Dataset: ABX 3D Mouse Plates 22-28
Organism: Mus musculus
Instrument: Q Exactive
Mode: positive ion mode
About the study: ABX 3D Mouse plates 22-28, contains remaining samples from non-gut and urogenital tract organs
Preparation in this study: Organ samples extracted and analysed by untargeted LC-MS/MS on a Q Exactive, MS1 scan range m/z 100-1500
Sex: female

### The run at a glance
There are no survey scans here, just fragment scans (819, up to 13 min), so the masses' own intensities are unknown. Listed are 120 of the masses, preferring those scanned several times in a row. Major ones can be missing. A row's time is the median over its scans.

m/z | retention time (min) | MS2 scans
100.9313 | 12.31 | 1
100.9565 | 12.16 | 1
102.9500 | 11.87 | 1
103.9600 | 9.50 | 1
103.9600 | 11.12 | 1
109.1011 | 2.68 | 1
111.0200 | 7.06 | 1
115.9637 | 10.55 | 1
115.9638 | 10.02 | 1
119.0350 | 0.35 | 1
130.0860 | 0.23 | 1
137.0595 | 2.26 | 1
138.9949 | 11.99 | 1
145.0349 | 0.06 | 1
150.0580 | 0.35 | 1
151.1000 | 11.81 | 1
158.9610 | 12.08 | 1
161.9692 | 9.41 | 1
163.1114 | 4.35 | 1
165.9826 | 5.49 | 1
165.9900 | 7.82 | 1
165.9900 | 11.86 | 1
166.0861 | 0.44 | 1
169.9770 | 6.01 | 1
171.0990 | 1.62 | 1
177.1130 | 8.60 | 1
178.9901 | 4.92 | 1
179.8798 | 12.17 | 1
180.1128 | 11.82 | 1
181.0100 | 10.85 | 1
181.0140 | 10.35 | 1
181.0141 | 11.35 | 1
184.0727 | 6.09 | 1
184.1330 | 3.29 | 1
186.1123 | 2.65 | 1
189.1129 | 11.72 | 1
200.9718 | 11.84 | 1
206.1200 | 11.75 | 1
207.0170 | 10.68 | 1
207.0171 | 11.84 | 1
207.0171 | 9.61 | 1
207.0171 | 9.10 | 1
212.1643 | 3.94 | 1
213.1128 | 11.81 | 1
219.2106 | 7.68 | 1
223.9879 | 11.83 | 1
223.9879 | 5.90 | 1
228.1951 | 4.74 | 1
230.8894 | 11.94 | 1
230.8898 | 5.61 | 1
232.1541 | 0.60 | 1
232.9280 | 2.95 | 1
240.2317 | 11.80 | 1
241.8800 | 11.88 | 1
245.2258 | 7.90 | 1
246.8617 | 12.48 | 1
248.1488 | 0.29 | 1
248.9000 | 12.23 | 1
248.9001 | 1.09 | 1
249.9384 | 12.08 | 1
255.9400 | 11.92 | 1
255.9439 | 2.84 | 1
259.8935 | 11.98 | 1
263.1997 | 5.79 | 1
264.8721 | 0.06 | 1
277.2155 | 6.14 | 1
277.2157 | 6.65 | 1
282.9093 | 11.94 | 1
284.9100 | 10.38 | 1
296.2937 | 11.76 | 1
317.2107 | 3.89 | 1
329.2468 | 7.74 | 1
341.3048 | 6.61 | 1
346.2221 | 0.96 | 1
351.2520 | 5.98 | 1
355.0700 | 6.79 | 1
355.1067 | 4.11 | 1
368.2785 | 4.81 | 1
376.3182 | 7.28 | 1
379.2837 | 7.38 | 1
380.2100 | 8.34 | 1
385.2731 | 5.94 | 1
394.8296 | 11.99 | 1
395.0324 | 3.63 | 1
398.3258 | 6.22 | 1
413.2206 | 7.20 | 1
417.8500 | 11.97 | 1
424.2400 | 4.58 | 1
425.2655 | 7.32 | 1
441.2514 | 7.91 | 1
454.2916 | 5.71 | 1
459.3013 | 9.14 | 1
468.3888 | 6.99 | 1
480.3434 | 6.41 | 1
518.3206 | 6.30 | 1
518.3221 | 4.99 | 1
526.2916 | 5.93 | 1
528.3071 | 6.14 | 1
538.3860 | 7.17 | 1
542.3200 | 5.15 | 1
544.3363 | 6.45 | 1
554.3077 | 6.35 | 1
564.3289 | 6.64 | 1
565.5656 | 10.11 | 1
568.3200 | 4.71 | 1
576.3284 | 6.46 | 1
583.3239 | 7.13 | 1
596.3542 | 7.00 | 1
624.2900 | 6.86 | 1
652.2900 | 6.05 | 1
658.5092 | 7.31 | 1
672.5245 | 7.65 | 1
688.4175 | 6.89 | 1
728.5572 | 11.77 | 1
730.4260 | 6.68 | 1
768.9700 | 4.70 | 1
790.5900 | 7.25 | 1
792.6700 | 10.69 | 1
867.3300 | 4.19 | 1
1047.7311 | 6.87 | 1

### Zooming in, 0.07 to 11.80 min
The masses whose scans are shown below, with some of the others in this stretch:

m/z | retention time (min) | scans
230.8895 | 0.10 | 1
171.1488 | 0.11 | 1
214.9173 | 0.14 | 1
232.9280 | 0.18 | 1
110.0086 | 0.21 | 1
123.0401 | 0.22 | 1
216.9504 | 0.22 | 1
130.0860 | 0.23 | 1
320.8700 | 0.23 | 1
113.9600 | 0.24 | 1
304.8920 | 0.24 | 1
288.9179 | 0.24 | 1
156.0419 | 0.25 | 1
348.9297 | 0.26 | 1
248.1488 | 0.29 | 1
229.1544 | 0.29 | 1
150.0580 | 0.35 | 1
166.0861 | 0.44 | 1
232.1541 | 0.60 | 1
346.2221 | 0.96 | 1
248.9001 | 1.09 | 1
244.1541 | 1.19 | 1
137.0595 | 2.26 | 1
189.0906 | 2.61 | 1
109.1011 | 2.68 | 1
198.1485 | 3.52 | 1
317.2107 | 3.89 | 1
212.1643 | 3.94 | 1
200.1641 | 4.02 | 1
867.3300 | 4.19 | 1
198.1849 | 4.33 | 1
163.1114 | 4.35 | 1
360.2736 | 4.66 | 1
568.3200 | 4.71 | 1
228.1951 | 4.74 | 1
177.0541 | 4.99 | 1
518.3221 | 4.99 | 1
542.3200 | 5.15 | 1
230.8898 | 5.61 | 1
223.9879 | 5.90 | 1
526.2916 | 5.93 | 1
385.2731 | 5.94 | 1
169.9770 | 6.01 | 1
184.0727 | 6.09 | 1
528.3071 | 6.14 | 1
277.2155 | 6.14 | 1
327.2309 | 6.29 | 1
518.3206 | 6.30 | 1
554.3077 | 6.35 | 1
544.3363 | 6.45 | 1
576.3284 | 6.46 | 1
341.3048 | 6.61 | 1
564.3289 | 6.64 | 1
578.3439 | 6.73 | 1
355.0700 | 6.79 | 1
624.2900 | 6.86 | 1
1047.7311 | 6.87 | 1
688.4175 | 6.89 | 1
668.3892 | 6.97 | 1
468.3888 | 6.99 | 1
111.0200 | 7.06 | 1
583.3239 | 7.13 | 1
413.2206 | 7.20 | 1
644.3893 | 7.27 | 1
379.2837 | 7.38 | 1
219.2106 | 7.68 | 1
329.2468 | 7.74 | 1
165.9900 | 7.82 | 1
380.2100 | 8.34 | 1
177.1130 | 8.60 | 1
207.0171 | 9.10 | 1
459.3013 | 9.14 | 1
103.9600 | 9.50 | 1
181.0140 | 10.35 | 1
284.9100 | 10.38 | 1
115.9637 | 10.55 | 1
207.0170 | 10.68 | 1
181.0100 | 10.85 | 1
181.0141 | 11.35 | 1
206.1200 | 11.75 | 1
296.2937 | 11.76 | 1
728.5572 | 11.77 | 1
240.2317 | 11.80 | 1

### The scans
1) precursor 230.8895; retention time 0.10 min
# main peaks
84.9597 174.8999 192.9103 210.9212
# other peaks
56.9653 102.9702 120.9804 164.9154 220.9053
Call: Reads as inorganic or metal-containing ion.

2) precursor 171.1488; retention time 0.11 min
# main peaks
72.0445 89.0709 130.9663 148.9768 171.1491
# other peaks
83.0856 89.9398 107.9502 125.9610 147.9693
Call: Best ion formula, uncertain: C9H19N2O+.

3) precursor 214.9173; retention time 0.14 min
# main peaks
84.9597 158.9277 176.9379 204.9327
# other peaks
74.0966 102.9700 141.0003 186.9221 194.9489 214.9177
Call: Reads as inorganic or metal-containing ion.

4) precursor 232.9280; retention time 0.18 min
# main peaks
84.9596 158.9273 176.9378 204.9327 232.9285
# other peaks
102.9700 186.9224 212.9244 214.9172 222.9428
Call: Reads as inorganic or metal-containing ion.

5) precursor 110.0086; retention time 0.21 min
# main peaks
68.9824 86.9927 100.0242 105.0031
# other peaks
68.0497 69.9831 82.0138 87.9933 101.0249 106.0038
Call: Reads as magnesium adduct ion (MgC3H4NO2+).

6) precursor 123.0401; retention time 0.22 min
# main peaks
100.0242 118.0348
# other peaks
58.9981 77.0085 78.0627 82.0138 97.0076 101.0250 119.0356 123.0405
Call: Reads as magnesium adduct ion (MgC4H7N2O+).

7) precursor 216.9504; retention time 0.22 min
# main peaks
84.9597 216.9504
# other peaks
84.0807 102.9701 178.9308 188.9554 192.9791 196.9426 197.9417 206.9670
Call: Reads as inorganic or metal-containing ion.

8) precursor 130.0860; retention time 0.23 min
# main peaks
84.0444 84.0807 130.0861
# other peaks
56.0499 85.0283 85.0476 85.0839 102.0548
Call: [M+H]+ of C6H11NO2; best candidate, uncertain: Pipecolic acid, O=C(O)C1CCCCN1. Class: Carboxylic acids and derivatives.
Peak assignments: 84.0444 = C4H6NO+ (C2H6O lost); 84.0807 = C5H10N+ (CH2O2 lost); 130.0861 = precursor
Ranked candidates for C6H11NO2 [M+H]+: 0.70 Pipecolic acid, O=C(O)C1CCCCN1; 0.30 not listed

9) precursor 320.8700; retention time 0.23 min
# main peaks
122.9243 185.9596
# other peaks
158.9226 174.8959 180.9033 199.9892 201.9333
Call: Reads as inorganic or metal-containing ion.

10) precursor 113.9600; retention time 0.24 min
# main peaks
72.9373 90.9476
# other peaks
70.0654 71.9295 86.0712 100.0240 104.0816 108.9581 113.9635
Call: Reads as inorganic or metal-containing ion.

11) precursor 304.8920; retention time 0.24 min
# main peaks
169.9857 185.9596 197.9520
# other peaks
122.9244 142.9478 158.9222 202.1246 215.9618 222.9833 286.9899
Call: Reads as inorganic or metal-containing ion.

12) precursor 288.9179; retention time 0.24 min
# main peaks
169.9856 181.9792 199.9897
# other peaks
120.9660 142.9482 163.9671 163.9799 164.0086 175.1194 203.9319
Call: Reads as inorganic or metal-containing ion.

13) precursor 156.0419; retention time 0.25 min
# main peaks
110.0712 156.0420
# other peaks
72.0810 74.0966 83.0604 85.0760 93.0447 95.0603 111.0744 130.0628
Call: Reads as inorganic or metal-containing ion. This scan alone may not settle the call.

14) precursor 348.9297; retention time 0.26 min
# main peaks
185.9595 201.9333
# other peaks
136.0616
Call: Reads as inorganic or metal-containing ion.

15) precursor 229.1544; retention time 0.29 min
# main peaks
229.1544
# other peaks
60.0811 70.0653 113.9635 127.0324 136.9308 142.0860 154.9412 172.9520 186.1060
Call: The ion is C11H21N2O3+. This scan alone may not settle the call.

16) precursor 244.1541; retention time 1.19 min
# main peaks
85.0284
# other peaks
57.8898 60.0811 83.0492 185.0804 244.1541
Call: [M+H]+ of CAR 5:1, C12H21NO4 (rule-based lipid annotation). The chain is known only by its carbons and double bonds.
Peak assignments: 60.0811 = C3H10N+; 83.0492 = C5H7O+; 85.0284 = C4H5O2+; 185.0804 = C9H13O4+ (C3H9N lost); 244.1541 = precursor

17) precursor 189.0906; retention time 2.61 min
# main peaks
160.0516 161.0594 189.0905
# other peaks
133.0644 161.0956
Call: The ion is C12H13O2+.
Peak assignments: 133.0644 = C9H9O+ (C3H4O lost); 160.0516 = C10H8O2+•; 161.0594 = C10H9O2+ (C2H4 lost); 161.0956 = C11H13O+ (CO lost); 189.0905 = precursor

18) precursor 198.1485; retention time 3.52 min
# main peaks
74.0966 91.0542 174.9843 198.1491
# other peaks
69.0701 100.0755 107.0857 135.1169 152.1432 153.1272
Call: The ion is C11H20NO2+.
Peak assignments: 69.0701 = C5H9+; 74.0966 = C4H12N+; 91.0542 = C7H7+; 100.0755 = C5H10NO+ (C6H10O lost); 107.0857 = C8H11+ (C3H9NO2 lost); 135.1169 = C10H15+ (CH5NO2 lost); 152.1432 = C10H18N+ (CH2O2 lost); 153.1272 = C10H17O+ (CH3NO lost); 198.1491 = precursor

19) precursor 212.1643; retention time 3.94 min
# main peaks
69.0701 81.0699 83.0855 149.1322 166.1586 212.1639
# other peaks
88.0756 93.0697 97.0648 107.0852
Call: The ion is C12H22NO2+.
Peak assignments: 69.0701 = C5H9+; 81.0699 = C6H9+; 83.0855 = C6H11+; 88.0756 = C4H10NO+; 93.0697 = C7H9+; 97.0648 = C6H9O+; 107.0852 = C8H11+; 149.1322 = C11H17+ (CH5NO2 lost); 166.1586 = C11H20N+ (CH2O2 lost); 212.1639 = precursor

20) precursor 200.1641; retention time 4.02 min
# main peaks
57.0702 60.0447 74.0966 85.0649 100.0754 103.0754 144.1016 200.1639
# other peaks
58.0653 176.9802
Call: The ion is C11H22NO2+.
Peak assignments: 57.0702 = C4H9+; 58.0653 = C3H8N+; 60.0447 = C2H6NO+; 74.0966 = C4H12N+; 85.0649 = C5H9O+; 100.0754 = C5H10NO+; 103.0754 = C5H11O2+ (C6H11N lost); 144.1016 = C7H14NO2+ (C4H8 lost); 200.1639 = precursor

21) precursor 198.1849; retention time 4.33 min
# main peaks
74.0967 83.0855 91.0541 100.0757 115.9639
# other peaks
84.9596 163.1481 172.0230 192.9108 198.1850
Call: The ion is C12H24NO+.
Peak assignments: 74.0967 = C4H12N+; 83.0855 = C6H11+; 91.0541 = C7H7+; 100.0757 = C5H10NO+ (C7H14 lost); 163.1481 = C12H19+ (H2O + NH3 lost); 198.1850 = precursor

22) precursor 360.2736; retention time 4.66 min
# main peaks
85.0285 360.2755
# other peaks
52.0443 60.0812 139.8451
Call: The ion is C19H38NO5+. Class: Fatty Acyls.
Peak assignments: 60.0812 = C3H10N+; 85.0285 = C4H5O2+; 360.2755 = precursor

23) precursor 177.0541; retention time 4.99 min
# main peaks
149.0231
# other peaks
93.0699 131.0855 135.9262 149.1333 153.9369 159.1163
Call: The ion is C10H9O3+.
Peak assignments: 149.0231 = C8H5O3+ (C2H4 lost)
Ranked candidates for C10H10O4 [M+H-H2O]+: 0.26 Monoethyl phthalate, CCOC(=O)c1ccccc1C(=O)O; 0.74 not listed

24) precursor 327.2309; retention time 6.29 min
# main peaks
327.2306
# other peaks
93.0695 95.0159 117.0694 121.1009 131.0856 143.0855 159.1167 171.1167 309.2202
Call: The ion is C22H31O2+.
Peak assignments: 93.0695 = C7H9+; 117.0694 = C9H9+; 121.1009 = C9H13+; 131.0856 = C10H11+; 143.0855 = C11H11+; 159.1167 = C12H15+; 171.1167 = C13H15+; 309.2202 = C22H29O+ (H2O lost); 327.2306 = precursor

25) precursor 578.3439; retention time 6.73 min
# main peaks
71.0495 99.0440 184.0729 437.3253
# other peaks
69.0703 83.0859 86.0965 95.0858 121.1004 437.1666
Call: The ion is C28H53NO9P+. Class: Glycerophospholipids.
Peak assignments: 69.0703 = C5H9+; 71.0495 = C4H7O+; 83.0859 = C6H11+; 86.0965 = C5H12N+; 95.0858 = C7H11+; 99.0440 = C5H7O2+; 121.1004 = C9H13+; 184.0729 = C5H15NO4P+; 437.3253 = C26H45O5+

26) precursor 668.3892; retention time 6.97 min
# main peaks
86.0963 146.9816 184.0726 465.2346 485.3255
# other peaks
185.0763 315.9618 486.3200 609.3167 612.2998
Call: The ion is C33H60NNaO9P+. Class: Glycerophospholipids.
Peak assignments: 86.0963 = C5H12N+; 146.9816 = C2H5NaO4P+; 485.3255 = C30H45O5+; 609.3167 = C30H51NaO9P+ (C3H9N lost)

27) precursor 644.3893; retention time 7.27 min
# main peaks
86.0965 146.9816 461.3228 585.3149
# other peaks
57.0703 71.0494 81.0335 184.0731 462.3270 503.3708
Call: The ion is C31H60NNaO9P+. Class: Glycerophospholipids.
Peak assignments: 57.0703 = C4H9+; 71.0494 = C4H7O+; 81.0335 = C5H5O+; 86.0965 = C5H12N+; 146.9816 = C2H5NaO4P+; 461.3228 = C26H46NaO5+; 503.3708 = C29H52NaO5+; 585.3149 = C28H51NaO9P+ (C3H9N lost)

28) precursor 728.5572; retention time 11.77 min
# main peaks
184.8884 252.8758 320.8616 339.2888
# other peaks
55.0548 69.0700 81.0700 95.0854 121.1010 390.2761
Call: Ion C41H79NO7P+, likely [M+H]+ of C41H78NO7P; structure open. Class: Glycerophospholipids.
Peak assignments: 55.0548 = C4H7+; 69.0700 = C5H9+; 81.0700 = C6H9+; 95.0854 = C7H11+; 121.1010 = C9H13+; 339.2888 = C21H39O3+; 390.2761 = C20H41NO4P+

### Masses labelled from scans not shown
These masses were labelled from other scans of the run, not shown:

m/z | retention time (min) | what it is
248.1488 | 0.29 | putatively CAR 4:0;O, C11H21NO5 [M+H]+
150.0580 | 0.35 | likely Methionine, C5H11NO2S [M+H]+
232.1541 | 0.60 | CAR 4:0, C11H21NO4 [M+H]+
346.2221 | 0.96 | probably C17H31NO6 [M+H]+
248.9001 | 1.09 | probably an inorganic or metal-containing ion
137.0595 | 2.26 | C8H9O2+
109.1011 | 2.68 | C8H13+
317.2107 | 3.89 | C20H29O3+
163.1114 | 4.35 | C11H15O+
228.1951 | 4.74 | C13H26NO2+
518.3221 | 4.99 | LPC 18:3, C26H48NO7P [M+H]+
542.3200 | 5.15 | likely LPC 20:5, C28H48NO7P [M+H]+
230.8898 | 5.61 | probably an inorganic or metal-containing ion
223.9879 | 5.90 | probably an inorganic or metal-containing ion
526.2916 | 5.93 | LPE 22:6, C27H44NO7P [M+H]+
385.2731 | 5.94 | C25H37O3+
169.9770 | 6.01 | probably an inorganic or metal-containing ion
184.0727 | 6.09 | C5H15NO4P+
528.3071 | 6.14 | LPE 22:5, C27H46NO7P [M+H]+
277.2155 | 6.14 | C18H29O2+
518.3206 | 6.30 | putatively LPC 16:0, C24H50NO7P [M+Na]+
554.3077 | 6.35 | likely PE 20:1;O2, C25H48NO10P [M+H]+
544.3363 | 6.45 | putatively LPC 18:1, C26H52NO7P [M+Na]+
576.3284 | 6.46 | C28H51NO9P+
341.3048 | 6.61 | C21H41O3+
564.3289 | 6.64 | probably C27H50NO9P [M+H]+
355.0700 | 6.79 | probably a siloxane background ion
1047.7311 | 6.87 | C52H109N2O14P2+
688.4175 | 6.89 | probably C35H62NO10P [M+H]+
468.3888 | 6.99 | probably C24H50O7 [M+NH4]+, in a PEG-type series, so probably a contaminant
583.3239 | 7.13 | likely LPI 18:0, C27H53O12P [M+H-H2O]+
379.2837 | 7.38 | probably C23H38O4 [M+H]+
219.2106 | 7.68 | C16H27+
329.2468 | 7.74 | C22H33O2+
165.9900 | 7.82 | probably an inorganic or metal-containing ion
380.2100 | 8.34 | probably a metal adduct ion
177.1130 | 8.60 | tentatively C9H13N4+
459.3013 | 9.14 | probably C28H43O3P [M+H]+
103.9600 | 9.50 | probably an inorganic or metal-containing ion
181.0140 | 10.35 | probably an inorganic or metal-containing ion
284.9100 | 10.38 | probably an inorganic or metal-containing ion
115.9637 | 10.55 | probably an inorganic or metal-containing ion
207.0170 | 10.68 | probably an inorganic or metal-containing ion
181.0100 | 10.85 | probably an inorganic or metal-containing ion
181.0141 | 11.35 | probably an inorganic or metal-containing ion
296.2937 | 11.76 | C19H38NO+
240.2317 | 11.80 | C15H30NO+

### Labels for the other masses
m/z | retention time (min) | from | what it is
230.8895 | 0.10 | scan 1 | probably an inorganic or metal-containing ion
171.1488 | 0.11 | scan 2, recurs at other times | tentatively C9H19N2O+ (perhaps background, or a peak's tail)
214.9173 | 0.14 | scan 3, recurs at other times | probably an inorganic or metal-containing ion (perhaps background, or a peak's tail)
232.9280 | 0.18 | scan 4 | probably an inorganic or metal-containing ion
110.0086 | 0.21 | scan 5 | probably a magnesium adduct ion
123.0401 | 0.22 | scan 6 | probably a magnesium adduct ion
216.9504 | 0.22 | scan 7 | probably an inorganic or metal-containing ion
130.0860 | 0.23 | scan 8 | tentatively Pipecolic acid, C6H11NO2 [M+H]+
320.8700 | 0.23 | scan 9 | probably an inorganic or metal-containing ion
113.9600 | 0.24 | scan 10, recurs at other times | probably an inorganic or metal-containing ion (perhaps background, or a peak's tail)
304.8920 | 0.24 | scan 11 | probably an inorganic or metal-containing ion
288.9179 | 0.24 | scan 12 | probably an inorganic or metal-containing ion
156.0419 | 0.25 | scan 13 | probably an inorganic or metal-containing ion
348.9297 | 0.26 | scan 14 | probably an inorganic or metal-containing ion
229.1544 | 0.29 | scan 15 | probably C11H21N2O3+
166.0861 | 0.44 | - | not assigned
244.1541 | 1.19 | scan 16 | CAR 5:1, C12H21NO4 [M+H]+
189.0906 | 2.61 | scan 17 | C12H13O2+
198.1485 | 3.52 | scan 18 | C11H20NO2+
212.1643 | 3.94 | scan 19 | C12H22NO2+
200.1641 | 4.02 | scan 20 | C11H22NO2+
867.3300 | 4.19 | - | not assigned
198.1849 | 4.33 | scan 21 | C12H24NO+
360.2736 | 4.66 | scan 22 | C19H38NO5+
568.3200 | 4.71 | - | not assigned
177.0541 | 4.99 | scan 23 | C10H9O3+
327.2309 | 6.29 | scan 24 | C22H31O2+
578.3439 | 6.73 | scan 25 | C28H53NO9P+
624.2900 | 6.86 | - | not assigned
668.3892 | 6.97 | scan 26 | C33H60NNaO9P+
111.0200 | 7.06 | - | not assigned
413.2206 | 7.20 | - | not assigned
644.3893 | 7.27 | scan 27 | C31H60NNaO9P+
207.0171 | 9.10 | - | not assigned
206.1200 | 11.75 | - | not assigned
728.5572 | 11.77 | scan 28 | probably C41H78NO7P [M+H]+